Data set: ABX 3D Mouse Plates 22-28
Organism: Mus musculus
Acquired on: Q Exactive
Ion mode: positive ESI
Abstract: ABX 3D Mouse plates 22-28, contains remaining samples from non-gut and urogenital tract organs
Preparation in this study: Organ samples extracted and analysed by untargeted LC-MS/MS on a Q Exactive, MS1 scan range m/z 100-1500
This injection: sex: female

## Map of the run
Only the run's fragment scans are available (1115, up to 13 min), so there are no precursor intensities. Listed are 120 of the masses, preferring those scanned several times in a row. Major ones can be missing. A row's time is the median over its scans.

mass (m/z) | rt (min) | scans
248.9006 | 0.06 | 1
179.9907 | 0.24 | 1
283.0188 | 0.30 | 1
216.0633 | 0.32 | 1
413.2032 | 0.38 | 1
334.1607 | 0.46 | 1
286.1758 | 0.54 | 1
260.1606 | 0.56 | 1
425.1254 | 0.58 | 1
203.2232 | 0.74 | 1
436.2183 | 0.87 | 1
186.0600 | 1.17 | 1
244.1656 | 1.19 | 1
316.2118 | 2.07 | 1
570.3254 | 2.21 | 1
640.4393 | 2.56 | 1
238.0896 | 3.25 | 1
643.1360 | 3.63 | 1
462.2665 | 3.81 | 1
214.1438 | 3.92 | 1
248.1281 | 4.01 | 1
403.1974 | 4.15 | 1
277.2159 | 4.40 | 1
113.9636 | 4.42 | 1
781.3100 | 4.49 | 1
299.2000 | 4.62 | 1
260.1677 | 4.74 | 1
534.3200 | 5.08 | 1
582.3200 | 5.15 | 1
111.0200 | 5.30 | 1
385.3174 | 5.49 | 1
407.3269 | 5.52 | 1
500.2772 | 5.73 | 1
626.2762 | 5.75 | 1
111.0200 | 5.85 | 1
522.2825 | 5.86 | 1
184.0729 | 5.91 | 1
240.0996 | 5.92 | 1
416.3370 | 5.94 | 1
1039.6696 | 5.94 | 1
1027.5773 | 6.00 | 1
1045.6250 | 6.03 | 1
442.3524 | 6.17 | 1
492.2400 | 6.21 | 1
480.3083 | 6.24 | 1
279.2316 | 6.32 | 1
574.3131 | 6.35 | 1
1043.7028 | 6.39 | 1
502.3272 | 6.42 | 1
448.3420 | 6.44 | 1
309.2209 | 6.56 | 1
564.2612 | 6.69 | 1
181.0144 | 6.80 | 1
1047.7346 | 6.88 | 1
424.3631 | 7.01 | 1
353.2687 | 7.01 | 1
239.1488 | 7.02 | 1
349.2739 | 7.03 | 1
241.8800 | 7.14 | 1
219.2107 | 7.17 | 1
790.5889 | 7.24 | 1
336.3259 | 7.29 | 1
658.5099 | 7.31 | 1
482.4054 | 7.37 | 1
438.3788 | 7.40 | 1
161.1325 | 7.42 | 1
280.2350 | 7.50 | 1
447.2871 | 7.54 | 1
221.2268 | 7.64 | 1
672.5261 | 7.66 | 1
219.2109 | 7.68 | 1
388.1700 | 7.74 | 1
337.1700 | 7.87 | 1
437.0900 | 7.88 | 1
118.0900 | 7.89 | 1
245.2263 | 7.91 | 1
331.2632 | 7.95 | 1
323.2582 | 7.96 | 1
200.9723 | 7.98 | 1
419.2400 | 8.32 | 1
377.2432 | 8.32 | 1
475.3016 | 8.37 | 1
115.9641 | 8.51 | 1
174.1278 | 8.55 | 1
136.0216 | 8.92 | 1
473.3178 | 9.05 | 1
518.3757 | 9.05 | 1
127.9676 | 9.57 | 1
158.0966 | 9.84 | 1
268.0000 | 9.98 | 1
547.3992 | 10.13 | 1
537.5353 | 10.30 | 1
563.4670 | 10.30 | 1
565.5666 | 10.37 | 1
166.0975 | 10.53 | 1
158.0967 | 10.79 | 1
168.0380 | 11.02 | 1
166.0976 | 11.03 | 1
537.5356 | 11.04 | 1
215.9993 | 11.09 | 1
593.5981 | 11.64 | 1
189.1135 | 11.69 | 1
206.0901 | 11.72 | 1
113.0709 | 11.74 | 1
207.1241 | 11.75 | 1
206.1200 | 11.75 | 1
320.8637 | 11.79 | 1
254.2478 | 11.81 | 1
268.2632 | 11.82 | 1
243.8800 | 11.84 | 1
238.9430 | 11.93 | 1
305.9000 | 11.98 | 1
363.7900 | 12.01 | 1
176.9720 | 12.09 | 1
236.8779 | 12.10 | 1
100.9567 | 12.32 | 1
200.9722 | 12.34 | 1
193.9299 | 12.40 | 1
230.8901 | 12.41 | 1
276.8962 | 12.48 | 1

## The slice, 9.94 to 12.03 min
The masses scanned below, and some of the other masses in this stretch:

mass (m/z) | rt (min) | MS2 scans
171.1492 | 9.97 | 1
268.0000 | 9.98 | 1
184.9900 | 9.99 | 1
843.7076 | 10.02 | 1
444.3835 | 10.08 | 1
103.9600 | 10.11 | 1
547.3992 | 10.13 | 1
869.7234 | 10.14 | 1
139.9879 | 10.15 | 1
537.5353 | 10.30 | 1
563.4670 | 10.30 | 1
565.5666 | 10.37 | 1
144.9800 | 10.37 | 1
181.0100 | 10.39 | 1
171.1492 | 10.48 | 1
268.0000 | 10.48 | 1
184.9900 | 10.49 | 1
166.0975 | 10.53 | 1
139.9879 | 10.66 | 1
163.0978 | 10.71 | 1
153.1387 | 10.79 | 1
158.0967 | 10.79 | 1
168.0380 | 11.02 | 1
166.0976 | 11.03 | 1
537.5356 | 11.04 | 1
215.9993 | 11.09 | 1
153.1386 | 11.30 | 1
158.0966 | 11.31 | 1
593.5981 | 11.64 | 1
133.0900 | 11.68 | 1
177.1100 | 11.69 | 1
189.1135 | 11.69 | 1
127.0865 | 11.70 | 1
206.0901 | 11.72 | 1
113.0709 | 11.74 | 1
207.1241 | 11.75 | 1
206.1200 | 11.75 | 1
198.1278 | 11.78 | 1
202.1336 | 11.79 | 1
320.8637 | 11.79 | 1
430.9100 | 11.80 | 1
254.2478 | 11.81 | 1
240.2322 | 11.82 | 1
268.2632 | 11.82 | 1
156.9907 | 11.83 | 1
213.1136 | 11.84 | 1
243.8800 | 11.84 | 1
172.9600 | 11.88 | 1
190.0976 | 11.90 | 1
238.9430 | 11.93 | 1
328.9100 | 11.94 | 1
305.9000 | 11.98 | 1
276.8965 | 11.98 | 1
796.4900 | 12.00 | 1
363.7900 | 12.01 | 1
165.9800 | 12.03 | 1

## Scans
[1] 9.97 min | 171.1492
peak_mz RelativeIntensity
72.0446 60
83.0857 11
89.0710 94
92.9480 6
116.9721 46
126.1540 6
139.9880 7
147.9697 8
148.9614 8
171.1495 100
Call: [M+H]+ of C9H18N2O; best candidate, uncertain: 3-Cyclohexyl-1,1-dimethylurea, CN(C)C(=O)NC1CCCCC1. (p = 0.57).
Assigned peaks: 171.1495: precursor; 89.0710: C3H9N2O+ (loss of C6H10); 83.0857: C6H11+ (loss of C3H8N2O); 72.0446: C3H6NO+ (loss of C6H13N)
Chance of each structure for C9H18N2O [M+H]+: 3-Cyclohexyl-1,1-dimethylurea, CN(C)C(=O)NC1CCCCC1 57%; something else 43%

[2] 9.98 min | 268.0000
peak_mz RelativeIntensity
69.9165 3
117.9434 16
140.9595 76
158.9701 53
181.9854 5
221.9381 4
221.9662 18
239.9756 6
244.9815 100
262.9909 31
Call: Likely inorganic or metal-containing ion. (p = 0.80)

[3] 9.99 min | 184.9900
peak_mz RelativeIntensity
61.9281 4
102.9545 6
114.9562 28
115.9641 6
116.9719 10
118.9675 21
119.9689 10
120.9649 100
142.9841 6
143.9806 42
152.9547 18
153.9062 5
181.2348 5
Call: Likely inorganic or metal-containing ion. (p = 0.80)

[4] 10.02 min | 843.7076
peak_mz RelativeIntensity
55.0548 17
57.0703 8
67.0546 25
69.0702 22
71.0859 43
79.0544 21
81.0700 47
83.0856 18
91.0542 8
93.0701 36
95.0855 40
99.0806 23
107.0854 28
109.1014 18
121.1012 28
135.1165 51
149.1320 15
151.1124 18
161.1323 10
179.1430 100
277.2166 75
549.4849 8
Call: Ion formula probably C53H95O7+.
Assigned peaks: 277.2166: C18H29O2+; 179.1430: C12H19O+; 161.1323: C12H17+; 151.1124: C10H15O+; 149.1320: C11H17+; 135.1165: C10H15+; 121.1012: C9H13+; 109.1014: C8H13+; 107.0854: C8H11+; 99.0806: C6H11O+; 95.0855: C7H11+; 93.0701: C7H9+; 91.0542: C7H7+; 83.0856: C6H11+; 81.0700: C6H9+; 79.0544: C6H7+; 71.0859: C5H11+; 69.0702: C5H9+; 67.0546: C5H7+; 57.0703: C4H9+; 55.0548: C4H7+

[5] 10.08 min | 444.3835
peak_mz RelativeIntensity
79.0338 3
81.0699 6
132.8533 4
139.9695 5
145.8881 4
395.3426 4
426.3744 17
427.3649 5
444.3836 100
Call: Ion formula probably C29H50NO2+.

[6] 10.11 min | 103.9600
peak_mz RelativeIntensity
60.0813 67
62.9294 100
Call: Likely inorganic or metal-containing ion. This scan alone may not settle the call. (p = 0.78)

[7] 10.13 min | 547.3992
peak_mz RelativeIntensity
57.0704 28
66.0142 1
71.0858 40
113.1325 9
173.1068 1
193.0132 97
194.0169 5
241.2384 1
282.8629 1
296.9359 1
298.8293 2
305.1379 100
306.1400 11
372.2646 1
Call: Likely formula C33H54O6 ([M+H]+, ion C33H55O6+). (p = 1.00). Class: Benzene and substituted derivatives.
Assigned peaks: 305.1379: C17H21O5+; 193.0132: C9H5O5+; 113.1325: C8H17+; 71.0858: C5H11+; 57.0704: C4H9+

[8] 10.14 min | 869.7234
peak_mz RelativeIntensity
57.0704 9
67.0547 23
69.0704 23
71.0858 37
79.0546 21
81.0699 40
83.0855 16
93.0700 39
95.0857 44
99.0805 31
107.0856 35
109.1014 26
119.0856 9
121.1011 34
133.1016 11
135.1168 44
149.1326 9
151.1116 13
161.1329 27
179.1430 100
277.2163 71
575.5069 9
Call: By mass alone: 161.1329 C12H17+, 151.1116 C10H15O+, 149.1326 C11H17+, 135.1168 C10H15+, 133.1016 C10H13+, 121.1011 C9H13+, 119.0856 C9H11+, 109.1014 C8H13+, 107.0856 C8H11+, 99.0805 C6H11O+, 95.0857 C7H11+, 93.0700 C7H9+, 83.0855 C6H11+, 81.0699 C6H9+, 79.0546 C6H7+, 71.0858 C5H11+, 69.0704 C5H9+, 67.0547 C5H7+, 57.0704 C4H9+.

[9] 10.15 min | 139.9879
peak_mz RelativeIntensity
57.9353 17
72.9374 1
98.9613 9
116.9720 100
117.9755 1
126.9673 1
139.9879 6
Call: Likely inorganic or metal-containing ion. (p = 0.80)

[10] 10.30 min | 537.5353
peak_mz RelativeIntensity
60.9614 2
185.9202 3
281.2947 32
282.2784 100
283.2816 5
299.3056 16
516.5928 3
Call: [M+H]+ of C34H68N2O2; a weak lead is N-[2-(hexadecanoylamino)ethyl]hexadecanamide, CCCCCCCCCCCCCCCC(=O)NCCNC(=O)CCCCCCCCCCCCCCC or something close to it. (p = 0.68). Class: Fatty Acyls.
Assigned peaks: 299.3056: C18H39N2O+; 282.2784: C18H36NO+; 281.2947: C18H37N2+

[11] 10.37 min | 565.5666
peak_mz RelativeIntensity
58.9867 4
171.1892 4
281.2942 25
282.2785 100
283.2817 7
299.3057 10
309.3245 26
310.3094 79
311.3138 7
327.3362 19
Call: Likely N-[2-(hexadecanoylamino)ethyl]octadecanamide, CCCCCCCCCCCCCCCCCC(=O)NCCNC(=O)CCCCCCCCCCCCCCC or a close isomer (C36H72N2O2, [M+H]+).

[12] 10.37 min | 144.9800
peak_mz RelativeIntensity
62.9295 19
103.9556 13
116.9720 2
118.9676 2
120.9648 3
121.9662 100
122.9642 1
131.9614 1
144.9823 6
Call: Likely inorganic or metal-containing ion. (p = 0.80)

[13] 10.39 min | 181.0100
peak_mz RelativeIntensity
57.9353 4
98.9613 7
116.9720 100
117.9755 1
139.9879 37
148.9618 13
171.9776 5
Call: Likely inorganic or metal-containing ion. (p = 0.80)

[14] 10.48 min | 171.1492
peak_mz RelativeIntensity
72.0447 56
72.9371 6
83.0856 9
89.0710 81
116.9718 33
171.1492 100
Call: [M+H]+ of C9H18N2O; best candidate, uncertain: 3-Cyclohexyl-1,1-dimethylurea, CN(C)C(=O)NC1CCCCC1. (p = 0.58).
Assigned peaks: 171.1492: precursor; 89.0710: C3H9N2O+ (loss of C6H10); 83.0856: C6H11+ (loss of C3H8N2O); 72.0447: C3H6NO+ (loss of C6H13N)
Chance of each structure for C9H18N2O [M+H]+: 3-Cyclohexyl-1,1-dimethylurea, CN(C)C(=O)NC1CCCCC1 58%; something else 42%

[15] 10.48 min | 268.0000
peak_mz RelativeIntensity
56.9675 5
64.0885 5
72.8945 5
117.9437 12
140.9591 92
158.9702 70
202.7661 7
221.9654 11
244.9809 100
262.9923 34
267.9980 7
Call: Likely inorganic or metal-containing ion. (p = 0.80)

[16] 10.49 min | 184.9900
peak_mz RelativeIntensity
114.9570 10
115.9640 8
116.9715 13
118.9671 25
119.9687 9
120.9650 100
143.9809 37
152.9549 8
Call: Likely inorganic or metal-containing ion. (p = 0.80)

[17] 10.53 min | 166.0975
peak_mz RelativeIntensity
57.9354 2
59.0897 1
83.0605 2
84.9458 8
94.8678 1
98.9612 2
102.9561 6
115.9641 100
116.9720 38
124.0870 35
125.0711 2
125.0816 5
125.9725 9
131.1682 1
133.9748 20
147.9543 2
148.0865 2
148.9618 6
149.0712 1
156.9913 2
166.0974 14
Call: The ion is C8H12N3O+. This scan alone may not settle the call. Some main peaks are unassigned, so the spectrum may be mixed.

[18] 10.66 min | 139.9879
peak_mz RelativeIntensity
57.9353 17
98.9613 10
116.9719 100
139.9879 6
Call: Likely inorganic or metal-containing ion. (p = 0.80)

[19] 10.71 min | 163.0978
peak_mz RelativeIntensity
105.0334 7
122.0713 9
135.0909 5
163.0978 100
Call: The ion is C8H11N4+.

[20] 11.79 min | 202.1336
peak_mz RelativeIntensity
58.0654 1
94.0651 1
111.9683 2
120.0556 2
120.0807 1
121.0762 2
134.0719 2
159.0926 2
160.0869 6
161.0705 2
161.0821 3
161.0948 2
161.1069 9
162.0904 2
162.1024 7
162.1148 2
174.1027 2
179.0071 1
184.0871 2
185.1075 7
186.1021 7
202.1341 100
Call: Ion formula probably C12H16N3+. (p = 0.83).
Assigned peaks: 202.1341: precursor; 186.1021: C11H12N3+ (loss of CH4); 185.1075: C12H13N2+ (loss of NH3); 174.1027: C10H12N3+ (loss of C2H4); 162.1148: C10H14N2+•; 162.1024: C9H12N3+ (loss of C3H4); 161.1069: C10H13N2+ (loss of C2H3N); 161.0948: C9H11N3+•; 160.0869: C9H10N3+ (loss of C3H6); 159.0926: C10H11N2+ (loss of C2H5N); 134.0719: C7H8N3+ (loss of C5H8); 121.0762: C7H9N2+ (loss of C5H7N); 120.0807: C8H10N+ (loss of C4H6N2); 120.0556: C6H6N3+ (loss of C6H10); 94.0651: C6H8N+ (loss of C6H8N2); 58.0654: C3H8N+ (loss of C9H8N2)

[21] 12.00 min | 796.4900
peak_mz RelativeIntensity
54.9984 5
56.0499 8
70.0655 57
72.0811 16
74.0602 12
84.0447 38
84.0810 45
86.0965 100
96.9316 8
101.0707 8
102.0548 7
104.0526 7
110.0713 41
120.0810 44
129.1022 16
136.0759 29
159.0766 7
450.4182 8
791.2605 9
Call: By mass alone: 159.0766 C6H11N2O3+, 136.0759 C8H10NO+, 129.1022 C6H13N2O+, 120.0810 C8H10N+, 110.0713 C5H8N3+, 102.0548 C4H8NO2+, 101.0707 C4H9N2O+, 86.0965 C5H12N+, 84.0810 C5H10N+, 84.0447 C4H6NO+, 74.0602 C3H8NO+, 72.0811 C4H10N+, 70.0655 C4H8N+, 56.0499 C3H6N+.

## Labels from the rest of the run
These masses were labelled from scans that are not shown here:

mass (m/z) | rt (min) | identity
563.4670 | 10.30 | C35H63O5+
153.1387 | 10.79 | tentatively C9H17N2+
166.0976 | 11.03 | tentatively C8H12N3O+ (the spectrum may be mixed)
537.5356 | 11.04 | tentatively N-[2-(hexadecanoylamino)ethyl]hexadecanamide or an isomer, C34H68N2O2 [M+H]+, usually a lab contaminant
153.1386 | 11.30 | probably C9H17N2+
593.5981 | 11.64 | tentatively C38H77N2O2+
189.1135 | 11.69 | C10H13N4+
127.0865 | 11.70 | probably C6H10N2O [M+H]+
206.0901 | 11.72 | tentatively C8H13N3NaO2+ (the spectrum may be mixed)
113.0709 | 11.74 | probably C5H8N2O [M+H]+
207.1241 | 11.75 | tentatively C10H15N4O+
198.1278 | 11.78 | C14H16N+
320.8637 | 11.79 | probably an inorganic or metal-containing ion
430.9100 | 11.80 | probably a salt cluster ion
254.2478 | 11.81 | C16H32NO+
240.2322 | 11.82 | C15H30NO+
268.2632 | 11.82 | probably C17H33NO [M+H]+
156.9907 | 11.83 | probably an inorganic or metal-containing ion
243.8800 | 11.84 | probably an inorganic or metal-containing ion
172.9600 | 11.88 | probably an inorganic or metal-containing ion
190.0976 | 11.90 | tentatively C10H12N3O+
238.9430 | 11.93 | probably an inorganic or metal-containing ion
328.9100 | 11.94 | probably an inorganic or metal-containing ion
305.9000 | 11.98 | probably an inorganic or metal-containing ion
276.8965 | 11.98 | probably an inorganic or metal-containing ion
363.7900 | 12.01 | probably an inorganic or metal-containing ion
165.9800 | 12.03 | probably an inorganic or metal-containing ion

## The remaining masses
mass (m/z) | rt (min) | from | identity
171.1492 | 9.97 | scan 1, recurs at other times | tentatively 3-Cyclohexyl-1,1-dimethylurea, C9H18N2O [M+H]+ (perhaps background, or a peak's tail)
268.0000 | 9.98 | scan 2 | probably an inorganic or metal-containing ion
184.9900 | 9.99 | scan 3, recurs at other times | probably an inorganic or metal-containing ion (perhaps background, or a peak's tail)
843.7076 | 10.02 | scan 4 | tentatively C53H95O7+
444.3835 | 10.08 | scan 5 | tentatively C29H50NO2+
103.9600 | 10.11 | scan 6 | probably an inorganic or metal-containing ion
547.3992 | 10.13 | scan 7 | probably C33H54O6 [M+H]+
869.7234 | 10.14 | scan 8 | unknown
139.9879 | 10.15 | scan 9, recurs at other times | probably an inorganic or metal-containing ion (perhaps background, or a peak's tail)
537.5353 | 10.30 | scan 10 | tentatively N-[2-(hexadecanoylamino)ethyl]hexadecanamide or an isomer, C34H68N2O2 [M+H]+, usually a lab contaminant
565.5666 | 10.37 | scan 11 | likely N-[2-(hexadecanoylamino)ethyl]octadecanamide or an isomer, C36H72N2O2 [M+H]+, usually a lab contaminant
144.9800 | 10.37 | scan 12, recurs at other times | probably an inorganic or metal-containing ion (perhaps background, or a peak's tail)
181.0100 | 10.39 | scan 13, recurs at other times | probably an inorganic or metal-containing ion (perhaps background, or a peak's tail)
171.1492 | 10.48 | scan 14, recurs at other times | tentatively 3-Cyclohexyl-1,1-dimethylurea, C9H18N2O [M+H]+ (perhaps background, or a peak's tail)
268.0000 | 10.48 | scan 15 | probably an inorganic or metal-containing ion
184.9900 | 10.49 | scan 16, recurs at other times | probably an inorganic or metal-containing ion (perhaps background, or a peak's tail)
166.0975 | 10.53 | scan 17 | probably C8H12N3O+ (the spectrum may be mixed)
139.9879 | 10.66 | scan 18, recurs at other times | probably an inorganic or metal-containing ion (perhaps background, or a peak's tail)
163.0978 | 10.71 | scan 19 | probably C8H11N4+
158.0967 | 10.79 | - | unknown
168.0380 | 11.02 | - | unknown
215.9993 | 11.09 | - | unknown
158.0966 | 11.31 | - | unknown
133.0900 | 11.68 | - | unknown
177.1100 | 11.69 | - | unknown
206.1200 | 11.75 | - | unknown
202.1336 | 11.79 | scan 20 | tentatively C12H16N3+
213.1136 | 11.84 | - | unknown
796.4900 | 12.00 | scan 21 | unknown